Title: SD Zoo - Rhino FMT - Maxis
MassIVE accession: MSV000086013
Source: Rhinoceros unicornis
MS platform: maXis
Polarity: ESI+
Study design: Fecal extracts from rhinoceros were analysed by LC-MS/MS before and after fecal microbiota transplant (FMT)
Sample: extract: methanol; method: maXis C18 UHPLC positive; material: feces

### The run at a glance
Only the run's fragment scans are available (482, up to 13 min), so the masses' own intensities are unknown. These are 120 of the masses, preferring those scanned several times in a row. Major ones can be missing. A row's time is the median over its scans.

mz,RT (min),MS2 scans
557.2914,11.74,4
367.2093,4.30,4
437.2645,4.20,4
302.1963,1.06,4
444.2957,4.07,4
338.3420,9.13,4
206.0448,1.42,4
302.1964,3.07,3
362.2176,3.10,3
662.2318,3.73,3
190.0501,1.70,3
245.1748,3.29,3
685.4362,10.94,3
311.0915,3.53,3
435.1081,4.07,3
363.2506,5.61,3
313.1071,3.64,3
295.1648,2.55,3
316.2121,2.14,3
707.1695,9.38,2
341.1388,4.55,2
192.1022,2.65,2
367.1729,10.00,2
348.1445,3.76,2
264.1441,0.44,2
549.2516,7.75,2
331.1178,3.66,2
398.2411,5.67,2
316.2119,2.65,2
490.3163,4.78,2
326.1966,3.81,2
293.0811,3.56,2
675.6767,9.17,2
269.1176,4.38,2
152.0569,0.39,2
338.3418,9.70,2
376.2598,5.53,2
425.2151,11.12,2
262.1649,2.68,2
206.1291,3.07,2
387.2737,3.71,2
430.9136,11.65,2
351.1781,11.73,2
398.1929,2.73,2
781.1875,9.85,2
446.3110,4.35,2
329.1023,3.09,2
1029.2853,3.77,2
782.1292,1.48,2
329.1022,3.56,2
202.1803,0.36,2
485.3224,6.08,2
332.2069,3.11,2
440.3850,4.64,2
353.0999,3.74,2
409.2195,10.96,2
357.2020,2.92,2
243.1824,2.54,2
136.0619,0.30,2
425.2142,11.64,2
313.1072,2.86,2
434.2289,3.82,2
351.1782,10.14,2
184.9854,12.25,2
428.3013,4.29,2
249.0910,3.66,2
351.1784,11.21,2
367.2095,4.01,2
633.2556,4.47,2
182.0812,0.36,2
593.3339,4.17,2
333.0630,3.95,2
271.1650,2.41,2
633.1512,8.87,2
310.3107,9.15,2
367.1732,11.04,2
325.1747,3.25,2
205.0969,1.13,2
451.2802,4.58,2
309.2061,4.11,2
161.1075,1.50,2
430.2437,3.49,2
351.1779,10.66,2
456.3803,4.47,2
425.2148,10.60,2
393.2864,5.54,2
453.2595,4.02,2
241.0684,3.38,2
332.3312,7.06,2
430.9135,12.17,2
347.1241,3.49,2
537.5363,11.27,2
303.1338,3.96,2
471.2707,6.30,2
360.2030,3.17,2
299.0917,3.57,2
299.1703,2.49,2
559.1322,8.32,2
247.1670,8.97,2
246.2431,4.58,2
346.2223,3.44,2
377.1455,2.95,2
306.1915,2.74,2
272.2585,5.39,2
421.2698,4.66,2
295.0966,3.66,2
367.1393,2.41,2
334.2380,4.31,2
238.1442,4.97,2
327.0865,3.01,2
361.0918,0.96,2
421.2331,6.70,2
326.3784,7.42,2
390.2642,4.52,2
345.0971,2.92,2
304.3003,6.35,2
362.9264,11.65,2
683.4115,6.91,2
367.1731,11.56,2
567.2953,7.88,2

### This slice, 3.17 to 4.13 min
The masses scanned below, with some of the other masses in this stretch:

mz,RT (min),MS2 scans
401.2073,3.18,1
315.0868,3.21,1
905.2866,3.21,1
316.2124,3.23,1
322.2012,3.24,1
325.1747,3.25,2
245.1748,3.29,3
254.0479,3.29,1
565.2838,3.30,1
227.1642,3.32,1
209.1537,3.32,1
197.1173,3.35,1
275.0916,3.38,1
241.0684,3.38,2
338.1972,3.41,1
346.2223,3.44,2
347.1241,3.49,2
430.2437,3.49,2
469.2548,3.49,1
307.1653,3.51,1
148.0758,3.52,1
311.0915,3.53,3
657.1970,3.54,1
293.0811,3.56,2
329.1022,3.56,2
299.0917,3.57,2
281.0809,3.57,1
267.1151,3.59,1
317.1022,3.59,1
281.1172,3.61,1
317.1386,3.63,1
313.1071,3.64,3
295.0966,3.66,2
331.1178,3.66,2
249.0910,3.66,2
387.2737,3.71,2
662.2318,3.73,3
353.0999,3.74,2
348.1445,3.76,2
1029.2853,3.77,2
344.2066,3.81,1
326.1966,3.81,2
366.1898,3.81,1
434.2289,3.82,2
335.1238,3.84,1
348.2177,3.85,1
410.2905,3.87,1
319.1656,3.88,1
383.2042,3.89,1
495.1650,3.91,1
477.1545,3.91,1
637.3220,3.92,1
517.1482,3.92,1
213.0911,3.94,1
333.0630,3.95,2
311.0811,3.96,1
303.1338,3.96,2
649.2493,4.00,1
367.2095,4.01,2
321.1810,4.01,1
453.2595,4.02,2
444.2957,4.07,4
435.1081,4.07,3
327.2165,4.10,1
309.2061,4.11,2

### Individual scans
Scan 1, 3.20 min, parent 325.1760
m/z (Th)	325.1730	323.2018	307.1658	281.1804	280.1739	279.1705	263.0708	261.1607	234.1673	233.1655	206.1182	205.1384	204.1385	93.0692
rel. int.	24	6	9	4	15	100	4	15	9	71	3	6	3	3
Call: Likely formula C16H24N2O5 ([M+H]+, ion C16H25N2O5+). (p = 0.76).
Peak assignments: 233.1655 C14H21N2O+ (loss of C2H4O4); 261.1607 C15H21N2O2+ (loss of CH2O2 + H2O); 279.1705 C15H23N2O3+ (loss of CH2O2); 307.1658 C16H23N2O4+ (loss of H2O); 325.1730 C16H25N2O5+ (precursor)

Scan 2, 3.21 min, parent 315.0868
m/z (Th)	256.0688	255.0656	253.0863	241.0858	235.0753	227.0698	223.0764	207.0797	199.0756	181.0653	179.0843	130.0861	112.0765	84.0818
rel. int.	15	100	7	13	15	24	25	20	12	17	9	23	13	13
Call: Precursor loses C2H4O2 to 255.0656, C2H2O3 to 241.0858. Fragments with one fitting formula: 130.0861 C6H12NO2+. No formula scored well. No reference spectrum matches.

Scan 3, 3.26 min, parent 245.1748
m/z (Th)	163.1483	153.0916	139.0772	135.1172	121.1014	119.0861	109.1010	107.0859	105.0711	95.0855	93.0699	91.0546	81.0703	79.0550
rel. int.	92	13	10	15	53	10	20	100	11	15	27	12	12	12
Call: Composition C13H25O4+; not identified further. (p = 1.00). Likely class: Prenol lipids.
Peak assignments: 79.0550 C6H7+; 81.0703 C6H9+; 91.0546 C7H7+; 93.0699 C7H9+; 95.0855 C7H11+; 107.0859 C8H11+; 109.1010 C8H13+; 119.0861 C9H11+; 121.1014 C9H13+; 135.1172 C10H15+; 163.1483 C12H19+

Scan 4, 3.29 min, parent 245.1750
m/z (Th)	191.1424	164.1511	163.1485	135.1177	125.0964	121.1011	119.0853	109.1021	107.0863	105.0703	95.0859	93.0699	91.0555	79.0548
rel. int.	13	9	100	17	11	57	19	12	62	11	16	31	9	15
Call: Likely formula C13H24O4 ([M+H]+, ion C13H25O4+). (p = 0.94). Likely class: Prenol lipids.
Peak assignments: 79.0548 C6H7+; 93.0699 C7H9+; 95.0859 C7H11+; 105.0703 C8H9+; 107.0863 C8H11+; 109.1021 C8H13+; 119.0853 C9H11+; 121.1011 C9H13+; 125.0964 C8H13O+; 135.1177 C10H15+; 163.1485 C12H19+; 191.1424 C13H19O+ (loss of 3 H2O)

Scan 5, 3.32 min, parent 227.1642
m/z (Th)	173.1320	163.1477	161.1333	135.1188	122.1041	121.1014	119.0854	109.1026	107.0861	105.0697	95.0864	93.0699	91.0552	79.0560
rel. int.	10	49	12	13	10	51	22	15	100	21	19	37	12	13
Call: Appears at about the same time as scan 4, and together they fit one molecule, C13H24O4, as [M+H]+ there and [M+H-H2O]+ here. So this ion is probably C13H23O3+.
Peak assignments: 91.0552 C7H7+; 93.0699 C7H9+; 95.0864 C7H11+; 105.0697 C8H9+; 107.0861 C8H11+; 119.0854 C9H11+; 121.1014 C9H13+; 161.1333 C12H17+; 163.1477 C12H19+ (loss of CH2O2 + H2O); 173.1320 C13H17+ (loss of 3 H2O)

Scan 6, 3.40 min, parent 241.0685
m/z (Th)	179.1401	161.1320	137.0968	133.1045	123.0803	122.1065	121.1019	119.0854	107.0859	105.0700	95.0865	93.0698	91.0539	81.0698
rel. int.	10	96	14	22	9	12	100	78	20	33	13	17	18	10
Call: Fragments with one fitting formula: 91.0539 C7H7+, 81.0698 C6H9+. Often a marker: 91.0539 (benzyl or tropylium); isomers are possible. No formula scored well. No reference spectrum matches.

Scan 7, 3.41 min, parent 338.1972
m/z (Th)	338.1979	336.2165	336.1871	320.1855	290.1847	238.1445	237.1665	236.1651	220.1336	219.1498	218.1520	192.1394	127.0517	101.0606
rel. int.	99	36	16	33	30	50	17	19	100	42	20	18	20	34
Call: Precursor loses C6H10O4 to 192.1394. No formula scored well. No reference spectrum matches.

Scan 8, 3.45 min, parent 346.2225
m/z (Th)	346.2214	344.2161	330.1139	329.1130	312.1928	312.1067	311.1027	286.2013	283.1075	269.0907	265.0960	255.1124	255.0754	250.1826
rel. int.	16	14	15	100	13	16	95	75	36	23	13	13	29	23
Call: Best ion formula, uncertain: C17H32NO6+. A better scan would help confirm this. Some main peaks are unassigned, so the spectrum may be mixed.

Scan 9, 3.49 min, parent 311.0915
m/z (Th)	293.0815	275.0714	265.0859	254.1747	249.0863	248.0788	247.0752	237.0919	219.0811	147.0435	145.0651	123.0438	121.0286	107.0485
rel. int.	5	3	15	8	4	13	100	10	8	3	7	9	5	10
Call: Composition C18H15O5+; not identified further. (p = 1.00).
Peak assignments: 107.0485 C7H7O+; 121.0286 C7H5O2+; 123.0438 C7H7O2+; 145.0651 C10H9O+; 219.0811 C16H11O+ (loss of C2H4O4); 237.0919 C16H13O2+ (loss of C2H2O3); 247.0752 C17H11O2+ (loss of CH2O2 + H2O); 265.0859 C17H13O3+ (loss of CH2O2); 293.0815 C18H13O4+ (loss of H2O)

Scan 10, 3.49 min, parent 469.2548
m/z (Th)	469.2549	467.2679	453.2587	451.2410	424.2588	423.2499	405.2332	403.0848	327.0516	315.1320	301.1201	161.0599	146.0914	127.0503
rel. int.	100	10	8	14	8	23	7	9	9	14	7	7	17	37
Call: Precursor loses CH2O2 to 423.2499. Fragments with one fitting formula: 127.0503 C5H7N2O2+. No formula scored well. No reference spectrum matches.

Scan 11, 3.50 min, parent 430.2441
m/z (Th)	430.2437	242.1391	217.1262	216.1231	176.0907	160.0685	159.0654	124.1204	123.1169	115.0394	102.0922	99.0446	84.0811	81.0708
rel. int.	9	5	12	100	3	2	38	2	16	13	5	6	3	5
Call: [M+H]+ of C21H35NO8, probably COC(=O)CCC(=O)OCCN1C(C)(C)CC(OC(=O)CCC(=O)OC)CC1(C)C. (p = 0.78). Likely class: Carboxylic acids and derivatives.
Peak assignments: 81.0708 C6H9+; 99.0446 C5H7O2+; 102.0922 C5H12NO+; 115.0394 C5H7O3+ from *C(=O)CCC(=O)OC; 123.1169 C9H15+; 159.0654 C7H11O4+ from *CCOC(=O)CCC(=O)OC; 216.1231 C10H18NO4+; 242.1391 C12H20NO4+; 430.2437 C21H36NO8+ (precursor)
Structure candidates for C21H35NO8 [M+H]+, most likely first: COC(=O)CCC(=O)OCCN1C(C)(C)CC(OC(=O)CCC(=O)OC)CC1(C)C 0.78; something else 0.22

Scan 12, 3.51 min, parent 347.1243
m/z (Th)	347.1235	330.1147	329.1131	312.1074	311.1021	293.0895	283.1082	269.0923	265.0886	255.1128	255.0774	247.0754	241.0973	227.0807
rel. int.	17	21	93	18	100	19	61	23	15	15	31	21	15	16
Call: Likely formula C17H18N2O6 ([M+H]+, ion C17H19N2O6+). (p = 0.92).
Peak assignments: 241.0973 C14H13N2O2+; 255.0774 C14H11N2O3+ (loss of C3H8O3); 255.1128 C15H15N2O2+ (loss of C2H4O4); 269.0923 C15H13N2O3+ (loss of C2H6O3); 283.1082 C16H15N2O3+ (loss of CH2O2 + H2O); 293.0895 C14H15NO6+•; 311.1021 C17H15N2O4+ (loss of 2 H2O); 329.1131 C17H17N2O5+ (loss of H2O); 347.1235 C17H19N2O6+ (precursor)

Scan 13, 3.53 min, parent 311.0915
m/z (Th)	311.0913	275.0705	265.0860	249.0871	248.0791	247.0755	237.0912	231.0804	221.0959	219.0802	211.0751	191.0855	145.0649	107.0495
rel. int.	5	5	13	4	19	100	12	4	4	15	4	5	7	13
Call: Composition C18H15O5+; not identified further. (p = 1.00).
Peak assignments: 107.0495 C7H7O+; 145.0649 C10H9O+; 191.0855 C15H11+; 211.0751 C14H11O2+; 219.0802 C16H11O+ (loss of C2H4O4); 221.0959 C16H13O+ (loss of C2H2O4); 231.0804 C17H11O+ (loss of CH4O4); 237.0912 C16H13O2+ (loss of C2H2O3); 247.0755 C17H11O2+ (loss of CH2O2 + H2O); 265.0860 C17H13O3+ (loss of CH2O2); 275.0705 C18H11O3+ (loss of 2 H2O); 311.0913 C18H15O5+ (precursor)

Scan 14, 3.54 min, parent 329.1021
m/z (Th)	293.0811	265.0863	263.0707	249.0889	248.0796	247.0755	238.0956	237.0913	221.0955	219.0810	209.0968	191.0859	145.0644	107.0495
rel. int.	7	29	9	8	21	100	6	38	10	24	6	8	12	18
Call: Likely formula C18H16O6 ([M+H]+, ion C18H17O6+). (p = 0.91).
Peak assignments: 107.0495 C7H7O+; 145.0644 C10H9O+; 191.0859 C15H11+; 209.0968 C15H13O+; 219.0810 C16H11O+; 221.0955 C16H13O+; 237.0913 C16H13O2+ (loss of C2H4O4); 247.0755 C17H11O2+; 263.0707 C17H11O3+; 265.0863 C17H13O3+ (loss of CH2O2 + H2O); 293.0811 C18H13O4+ (loss of 2 H2O)

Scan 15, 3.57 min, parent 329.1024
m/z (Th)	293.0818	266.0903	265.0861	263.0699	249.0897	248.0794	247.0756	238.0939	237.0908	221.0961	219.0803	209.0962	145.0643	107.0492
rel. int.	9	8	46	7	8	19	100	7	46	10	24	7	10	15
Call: Likely formula C18H16O6 ([M+H]+, ion C18H17O6+). (p = 0.91).
Peak assignments: 107.0492 C7H7O+; 145.0643 C10H9O+; 209.0962 C15H13O+; 219.0803 C16H11O+; 221.0961 C16H13O+; 237.0908 C16H13O2+ (loss of C2H4O4); 247.0756 C17H11O2+; 263.0699 C17H11O3+; 265.0861 C17H13O3+ (loss of CH2O2 + H2O); 293.0818 C18H13O4+ (loss of 2 H2O)

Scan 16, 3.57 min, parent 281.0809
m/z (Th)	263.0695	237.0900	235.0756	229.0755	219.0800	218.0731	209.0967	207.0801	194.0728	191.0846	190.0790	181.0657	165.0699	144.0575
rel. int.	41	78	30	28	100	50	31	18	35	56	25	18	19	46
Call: Likely formula C17H12O4 ([M+H]+, ion C17H13O4+). (p = 0.99). Likely class: Naphthalenes.
Peak assignments: 144.0575 C10H8O+•; 165.0699 C13H9+; 181.0657 C13H9O+; 194.0728 C14H10O+•; 207.0801 C15H11O+ (loss of C2H2O3); 209.0967 C15H13O+ (loss of C2O3); 218.0731 C16H10O+•; 219.0800 C16H11O+ (loss of CH2O3); 235.0756 C16H11O2+ (loss of CH2O2)

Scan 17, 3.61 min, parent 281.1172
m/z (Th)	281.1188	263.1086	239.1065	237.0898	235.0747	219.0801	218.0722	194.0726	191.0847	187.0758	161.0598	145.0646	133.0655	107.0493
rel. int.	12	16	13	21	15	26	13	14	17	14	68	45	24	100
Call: Composition C18H17O3+; not identified further. (p = 1.00).
Peak assignments: 107.0493 C7H7O+; 133.0655 C9H9O+; 145.0646 C10H9O+; 161.0598 C10H9O2+; 187.0758 C12H11O2+ (loss of C6H6O); 194.0726 C14H10O+•; 218.0722 C16H10O+•; 219.0801 C16H11O+ (loss of C2H6O2); 235.0747 C16H11O2+ (loss of C2H6O); 239.1065 C16H15O2+ (loss of C2H2O); 281.1188 C18H17O3+ (precursor)

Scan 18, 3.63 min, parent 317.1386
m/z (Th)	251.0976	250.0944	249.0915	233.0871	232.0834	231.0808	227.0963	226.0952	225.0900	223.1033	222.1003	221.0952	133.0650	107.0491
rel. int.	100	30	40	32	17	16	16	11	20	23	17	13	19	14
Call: Likely formula C18H20O5 ([M+H]+, ion C18H21O5+). Some main peaks are unassigned, so the spectrum may be mixed.

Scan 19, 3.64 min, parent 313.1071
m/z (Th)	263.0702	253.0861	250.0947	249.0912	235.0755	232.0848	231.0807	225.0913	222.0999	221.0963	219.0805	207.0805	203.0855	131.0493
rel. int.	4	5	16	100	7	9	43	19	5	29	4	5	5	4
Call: Likely formula C18H16O5 ([M+H]+, ion C18H17O5+). (p = 0.97).
Peak assignments: 203.0855 C16H11+; 207.0805 C15H11O+; 221.0963 C16H13O+ (loss of C2H4O4); 225.0913 C15H13O2+ (loss of C3H4O3); 231.0807 C17H11O+; 235.0755 C16H11O2+ (loss of C2H6O3); 249.0912 C17H13O2+ (loss of CH2O2 + H2O); 253.0861 C16H13O3+ (loss of C2H4O2); 263.0702 C17H11O3+

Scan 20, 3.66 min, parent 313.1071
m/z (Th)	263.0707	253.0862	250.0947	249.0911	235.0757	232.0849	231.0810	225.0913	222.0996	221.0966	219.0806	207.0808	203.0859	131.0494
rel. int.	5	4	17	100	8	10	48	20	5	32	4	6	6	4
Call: Likely formula C18H16O5 ([M+H]+, ion C18H17O5+). (p = 0.97).
Peak assignments: 131.0494 C9H7O+; 203.0859 C16H11+; 207.0808 C15H11O+; 219.0806 C16H11O+ (loss of C2H6O4); 221.0966 C16H13O+ (loss of C2H4O4); 225.0913 C15H13O2+ (loss of C3H4O3); 231.0810 C17H11O+; 235.0757 C16H11O2+ (loss of C2H6O3); 249.0911 C17H13O2+ (loss of CH2O2 + H2O); 253.0862 C16H13O3+ (loss of C2H4O2); 263.0707 C17H11O3+

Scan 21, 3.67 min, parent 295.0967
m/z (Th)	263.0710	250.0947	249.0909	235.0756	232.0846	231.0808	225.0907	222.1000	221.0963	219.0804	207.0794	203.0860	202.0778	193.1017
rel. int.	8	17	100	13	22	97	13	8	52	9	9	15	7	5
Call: Appears at about the same time as scan 19, and the two masses fit one molecule, C18H16O5, as [M+H]+ there and [M+H-H2O]+ here. That would make the ion C18H15O4+.
Peak assignments: 193.1017 C15H13+; 203.0860 C16H11+ (loss of C2H4O4); 219.0804 C16H11O+ (loss of C2H4O3); 221.0963 C16H13O+ (loss of C2H2O3); 225.0907 C15H13O2+ (loss of C3H2O2); 231.0808 C17H11O+ (loss of CH2O2 + H2O); 235.0756 C16H11O2+ (loss of C2H4O2); 249.0909 C17H13O2+ (loss of CH2O2); 263.0710 C17H11O3+ (loss of CH4O)

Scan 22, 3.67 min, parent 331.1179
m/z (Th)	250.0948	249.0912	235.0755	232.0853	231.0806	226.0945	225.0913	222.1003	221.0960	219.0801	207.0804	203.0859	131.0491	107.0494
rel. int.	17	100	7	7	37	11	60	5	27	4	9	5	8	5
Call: Likely formula C18H18O6 ([M+H]+, ion C18H19O6+). (p = 0.96).
Peak assignments: 107.0494 C7H7O+; 131.0491 C9H7O+; 203.0859 C16H11+; 207.0804 C15H11O+; 219.0801 C16H11O+; 221.0960 C16H13O+; 225.0913 C15H13O2+; 231.0806 C17H11O+; 235.0755 C16H11O2+; 249.0912 C17H13O2+

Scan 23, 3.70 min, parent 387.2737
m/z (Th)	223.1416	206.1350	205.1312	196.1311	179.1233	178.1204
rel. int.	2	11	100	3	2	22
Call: Composition C20H36N4NaO2+; not identified further. (p = 0.98).
Peak assignments: 178.1204 C9H17NNaO+; 205.1312 C10H18N2NaO+

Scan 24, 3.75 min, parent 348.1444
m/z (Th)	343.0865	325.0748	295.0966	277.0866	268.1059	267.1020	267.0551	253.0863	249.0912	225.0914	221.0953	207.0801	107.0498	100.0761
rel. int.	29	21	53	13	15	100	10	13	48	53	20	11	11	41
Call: Composition C18H22NO6+; not identified further. (p = 1.00).
Peak assignments: 107.0498 C7H7O+; 207.0801 C15H11O+; 225.0914 C15H13O2+; 249.0912 C17H13O2+; 253.0863 C16H13O3+; 267.1020 C17H15O3+; 277.0866 C18H13O3+; 295.0966 C18H15O4+ (loss of 2 H2O + NH3)

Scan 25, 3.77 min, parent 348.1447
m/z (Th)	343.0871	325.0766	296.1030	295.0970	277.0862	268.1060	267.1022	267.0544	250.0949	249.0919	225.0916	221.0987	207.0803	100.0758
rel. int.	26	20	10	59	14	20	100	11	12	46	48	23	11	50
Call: Composition C18H22NO6+; not identified further. (p = 1.00).
Peak assignments: 207.0803 C15H11O+; 225.0916 C15H13O2+; 249.0919 C17H13O2+; 267.1022 C17H15O3+; 277.0862 C18H13O3+; 295.0970 C18H15O4+ (loss of 2 H2O + NH3)

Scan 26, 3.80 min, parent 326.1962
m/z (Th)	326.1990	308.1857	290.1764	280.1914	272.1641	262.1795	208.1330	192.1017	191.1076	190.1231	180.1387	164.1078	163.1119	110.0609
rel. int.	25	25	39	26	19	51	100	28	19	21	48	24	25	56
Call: Composition C17H28NO5+; not identified further. (p = 0.99).
Peak assignments: 110.0609 C6H8NO+; 163.1119 C11H15O+; 164.1078 C10H14NO+; 180.1387 C11H18NO+; 190.1231 C12H16NO+; 191.1076 C12H15O2+; 192.1017 C11H14NO2+; 208.1330 C12H18NO2+; 262.1795 C16H24NO2+ (loss of CH2O2 + H2O); 272.1641 C17H22NO2+ (loss of 3 H2O); 280.1914 C16H26NO3+ (loss of CH2O2); 290.1764 C17H24NO3+ (loss of 2 H2O); 308.1857 C17H26NO4+ (loss of H2O); 326.1990 C17H28NO5+ (precursor)

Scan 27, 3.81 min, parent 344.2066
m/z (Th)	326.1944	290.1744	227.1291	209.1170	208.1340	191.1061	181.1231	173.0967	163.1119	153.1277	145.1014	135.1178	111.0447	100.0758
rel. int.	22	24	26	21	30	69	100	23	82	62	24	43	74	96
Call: Composition C17H30NO6+; not identified further. (p = 0.97).
Peak assignments: 100.0758 C5H10NO+; 111.0447 C6H7O2+; 135.1178 C10H15+; 145.1014 C11H13+; 153.1277 C10H17O+; 163.1119 C11H15O+; 173.0967 C12H13O+; 181.1231 C11H17O2+; 208.1340 C12H18NO2+; 209.1170 C12H17O3+

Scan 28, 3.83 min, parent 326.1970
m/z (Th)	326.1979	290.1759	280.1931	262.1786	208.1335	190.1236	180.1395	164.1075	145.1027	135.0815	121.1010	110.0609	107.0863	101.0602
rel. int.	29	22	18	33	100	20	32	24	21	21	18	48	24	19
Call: Composition C17H28NO5+; not identified further. (p = 0.99).
Peak assignments: 101.0602 C5H9O2+; 107.0863 C8H11+; 110.0609 C6H8NO+; 121.1010 C9H13+; 135.0815 C9H11O+; 164.1075 C10H14NO+; 180.1395 C11H18NO+; 190.1236 C12H16NO+; 208.1335 C12H18NO2+; 290.1759 C17H24NO3+ (loss of 2 H2O); 326.1979 C17H28NO5+ (precursor)

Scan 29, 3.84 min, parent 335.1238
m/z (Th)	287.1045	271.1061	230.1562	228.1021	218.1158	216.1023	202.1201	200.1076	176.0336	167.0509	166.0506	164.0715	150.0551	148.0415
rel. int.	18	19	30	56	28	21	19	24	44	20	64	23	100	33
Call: Composition C16H19N2O6+; not identified further. (p = 0.92).
Peak assignments: 150.0551 C8H8NO2+; 164.0715 C9H10NO2+; 166.0506 C8H8NO3+; 176.0336 C9H6NO3+; 200.1076 C13H14NO+; 216.1023 C13H14NO2+; 228.1021 C14H14NO2+; 271.1061 C12H17NO6+•

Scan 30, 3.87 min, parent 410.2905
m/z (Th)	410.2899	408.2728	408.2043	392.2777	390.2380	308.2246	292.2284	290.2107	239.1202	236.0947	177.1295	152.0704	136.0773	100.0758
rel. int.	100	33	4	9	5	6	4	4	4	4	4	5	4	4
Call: Best ion formula, uncertain: C23H40NO5+.

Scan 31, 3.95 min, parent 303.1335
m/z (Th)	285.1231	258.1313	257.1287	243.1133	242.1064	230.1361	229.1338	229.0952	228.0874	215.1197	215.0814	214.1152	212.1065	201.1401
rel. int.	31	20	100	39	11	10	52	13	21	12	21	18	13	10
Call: Likely formula C16H18N2O4 ([M+H]+, ion C16H19N2O4+). (p = 0.97).
Peak assignments: 212.1065 C14H14NO+ (loss of C2H5NO3); 215.0814 C12H11N2O2+ (loss of C4H8O2); 229.1338 C14H17N2O+ (loss of C2H2O3); 243.1133 C14H15N2O2+ (loss of C2H4O2); 257.1287 C15H17N2O2+ (loss of CH2O2); 285.1231 C16H17N2O3+ (loss of H2O)
Structure candidates for C16H18N2O4 [M+H]+, most likely first: C=CC1=C(C)C(=O)NC1=CC1=C(C)C(CCC(=O)O)C(=O)N1 0.14; C=CC1=C(C)C(=CC2=C(C)C(CCC(=O)O)C(=O)N2)NC1=O 0.13; something else 0.73

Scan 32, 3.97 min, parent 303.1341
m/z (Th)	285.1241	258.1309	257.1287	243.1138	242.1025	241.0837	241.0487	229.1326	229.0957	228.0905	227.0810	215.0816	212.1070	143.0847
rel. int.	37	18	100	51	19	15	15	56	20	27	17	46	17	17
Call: Likely formula C16H18N2O4 ([M+H]+, ion C16H19N2O4+). (p = 0.91).
Peak assignments: 212.1070 C14H14NO+ (loss of C2H5NO3); 215.0816 C12H11N2O2+ (loss of C4H8O2); 227.0810 C13H11N2O2+ (loss of C3H8O2); 228.0905 C13H12N2O2+•; 243.1138 C14H15N2O2+ (loss of C2H4O2); 257.1287 C15H17N2O2+ (loss of CH2O2); 285.1241 C16H17N2O3+ (loss of H2O)
Structure candidates for C16H18N2O4 [M+H]+, most likely first: C=CC1=C(C)C(=O)NC1=CC1=C(C)C(CCC(=O)O)C(=O)N1 0.14; C=CC1=C(C)C(=CC2=C(C)C(CCC(=O)O)C(=O)N2)NC1=O 0.13; something else 0.73

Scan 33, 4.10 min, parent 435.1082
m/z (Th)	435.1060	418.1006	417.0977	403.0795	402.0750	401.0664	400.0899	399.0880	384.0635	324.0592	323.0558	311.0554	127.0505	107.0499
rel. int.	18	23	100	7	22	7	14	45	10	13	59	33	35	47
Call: Likely formula C24H18O8 ([M+H]+, ion C24H19O8+). (p = 0.92).
Peak assignments: 107.0499 C7H7O+; 311.0554 C17H11O6+; 323.0558 C18H11O6+; 399.0880 C24H15O6+ (loss of 2 H2O); 401.0664 C23H13O7+; 402.0750 C23H14O7+•; 417.0977 C24H17O7+ (loss of H2O); 435.1060 C24H19O8+ (precursor)

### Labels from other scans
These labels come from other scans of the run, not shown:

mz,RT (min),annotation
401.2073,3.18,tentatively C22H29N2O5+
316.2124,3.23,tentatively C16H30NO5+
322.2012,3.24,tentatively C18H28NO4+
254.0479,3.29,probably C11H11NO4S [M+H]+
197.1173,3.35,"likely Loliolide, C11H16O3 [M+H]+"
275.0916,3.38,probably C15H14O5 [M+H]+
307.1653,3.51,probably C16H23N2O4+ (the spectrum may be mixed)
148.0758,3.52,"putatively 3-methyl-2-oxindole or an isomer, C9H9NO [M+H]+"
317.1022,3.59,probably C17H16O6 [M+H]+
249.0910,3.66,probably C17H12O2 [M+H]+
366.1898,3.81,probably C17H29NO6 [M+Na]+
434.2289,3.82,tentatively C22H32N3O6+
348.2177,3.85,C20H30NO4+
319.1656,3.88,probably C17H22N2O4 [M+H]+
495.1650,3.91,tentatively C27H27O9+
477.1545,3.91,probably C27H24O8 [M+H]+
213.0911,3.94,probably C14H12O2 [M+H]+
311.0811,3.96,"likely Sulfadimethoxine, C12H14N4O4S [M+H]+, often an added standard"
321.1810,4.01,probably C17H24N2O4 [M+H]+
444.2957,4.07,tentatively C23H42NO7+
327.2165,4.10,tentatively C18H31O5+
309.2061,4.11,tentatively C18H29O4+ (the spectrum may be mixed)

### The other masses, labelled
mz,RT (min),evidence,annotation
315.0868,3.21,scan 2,no label
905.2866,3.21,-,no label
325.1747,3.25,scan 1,probably C16H24N2O5 [M+H]+
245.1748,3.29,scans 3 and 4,probably C13H24O4 [M+H]+
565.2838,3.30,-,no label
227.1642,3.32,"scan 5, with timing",probably [M+H-H2O]+ of the molecule that gives 245.1748 (C13H24O4)
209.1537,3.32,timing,probably [M+H-2H2O]+ of the molecule that gives 245.1748 (C13H24O4)
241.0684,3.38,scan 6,no label
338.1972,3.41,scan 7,no label
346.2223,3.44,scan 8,tentatively C17H32NO6+ (the spectrum may be mixed)
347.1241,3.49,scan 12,probably C17H18N2O6 [M+H]+
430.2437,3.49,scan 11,"likely COC(=O)CCC(=O)OCCN1C(C)(C)CC(OC(=O)CCC(=O)OC)CC1(C)C, C21H35NO8 [M+H]+, usually a lab contaminant"
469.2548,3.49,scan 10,no label
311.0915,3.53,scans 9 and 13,C18H15O5+
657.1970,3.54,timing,probably [2M+H]+ of the molecule that gives 329.1022 (C18H16O6)
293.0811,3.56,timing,probably [M+H-2H2O]+ of the molecule that gives 329.1022 (C18H16O6)
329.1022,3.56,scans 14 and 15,probably C18H16O6 [M+H]+
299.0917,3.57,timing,probably [M+H-H2O]+ of the molecule that gives 317.1022 (C17H16O6)
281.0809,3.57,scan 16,probably C17H12O4 [M+H]+
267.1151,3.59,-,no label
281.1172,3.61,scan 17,C18H17O3+
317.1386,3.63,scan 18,probably C18H20O5 [M+H]+ (the spectrum may be mixed)
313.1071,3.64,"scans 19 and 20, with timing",probably [M+H-H2O]+ of the molecule that gives 331.1178 (C18H18O6)
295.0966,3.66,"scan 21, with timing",probably [M+H-2H2O]+ of the molecule that gives 331.1178 (C18H18O6)
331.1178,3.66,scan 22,probably C18H18O6 [M+H]+
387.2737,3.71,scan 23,C20H36N4NaO2+
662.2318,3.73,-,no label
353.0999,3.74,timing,probably [M+Na]+ of the molecule that gives 331.1178 (C18H18O6)
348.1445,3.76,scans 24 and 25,C18H22NO6+
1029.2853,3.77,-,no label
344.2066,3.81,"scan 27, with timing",probably [M+H]+ of the molecule that gives 366.1898 (C17H29NO6)
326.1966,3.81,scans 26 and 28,C17H28NO5+
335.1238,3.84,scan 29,C16H19N2O6+
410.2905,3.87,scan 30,tentatively C23H40NO5+
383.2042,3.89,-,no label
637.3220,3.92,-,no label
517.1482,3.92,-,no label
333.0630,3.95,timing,"probably [M+Na]+ of the molecule that gives 311.0811 (likely Sulfadimethoxine), often an added standard"
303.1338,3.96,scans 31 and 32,probably C16H18N2O4 [M+H]+
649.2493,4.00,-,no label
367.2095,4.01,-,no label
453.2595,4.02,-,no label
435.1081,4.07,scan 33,probably C24H18O8 [M+H]+

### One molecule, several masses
- At 3.29 min, 3 masses probably come from one molecule, C13H24O4: 245.1748 [M+H]+, 227.1642 [M+H-H2O]+ and 209.1537 [M+H-2H2O]+.
- At 3.56 min, 3 masses probably come from one molecule, C18H16O6: 329.1022 [M+H]+, 293.0811 [M+H-2H2O]+ and 657.1970 [2M+H]+.
- At 3.59 min, 2 masses probably come from one molecule, C17H16O6: 317.1022 [M+H]+ and 299.0917 [M+H-H2O]+.
- At 3.66 min, 4 masses probably come from one molecule, C18H18O6: 331.1178 [M+H]+, 353.0999 [M+Na]+, 313.1071 [M+H-H2O]+ and 295.0966 [M+H-2H2O]+.
- At 3.81 min, 2 masses probably come from one molecule, C17H29NO6: 366.1898 [M+Na]+ and 344.2066 [M+H]+.
- At 3.96 min, 2 masses probably come from one molecule, likely Sulfadimethoxine (C12H14N4O4S), often an added standard: 311.0811 [M+H]+ and 333.0630 [M+Na]+.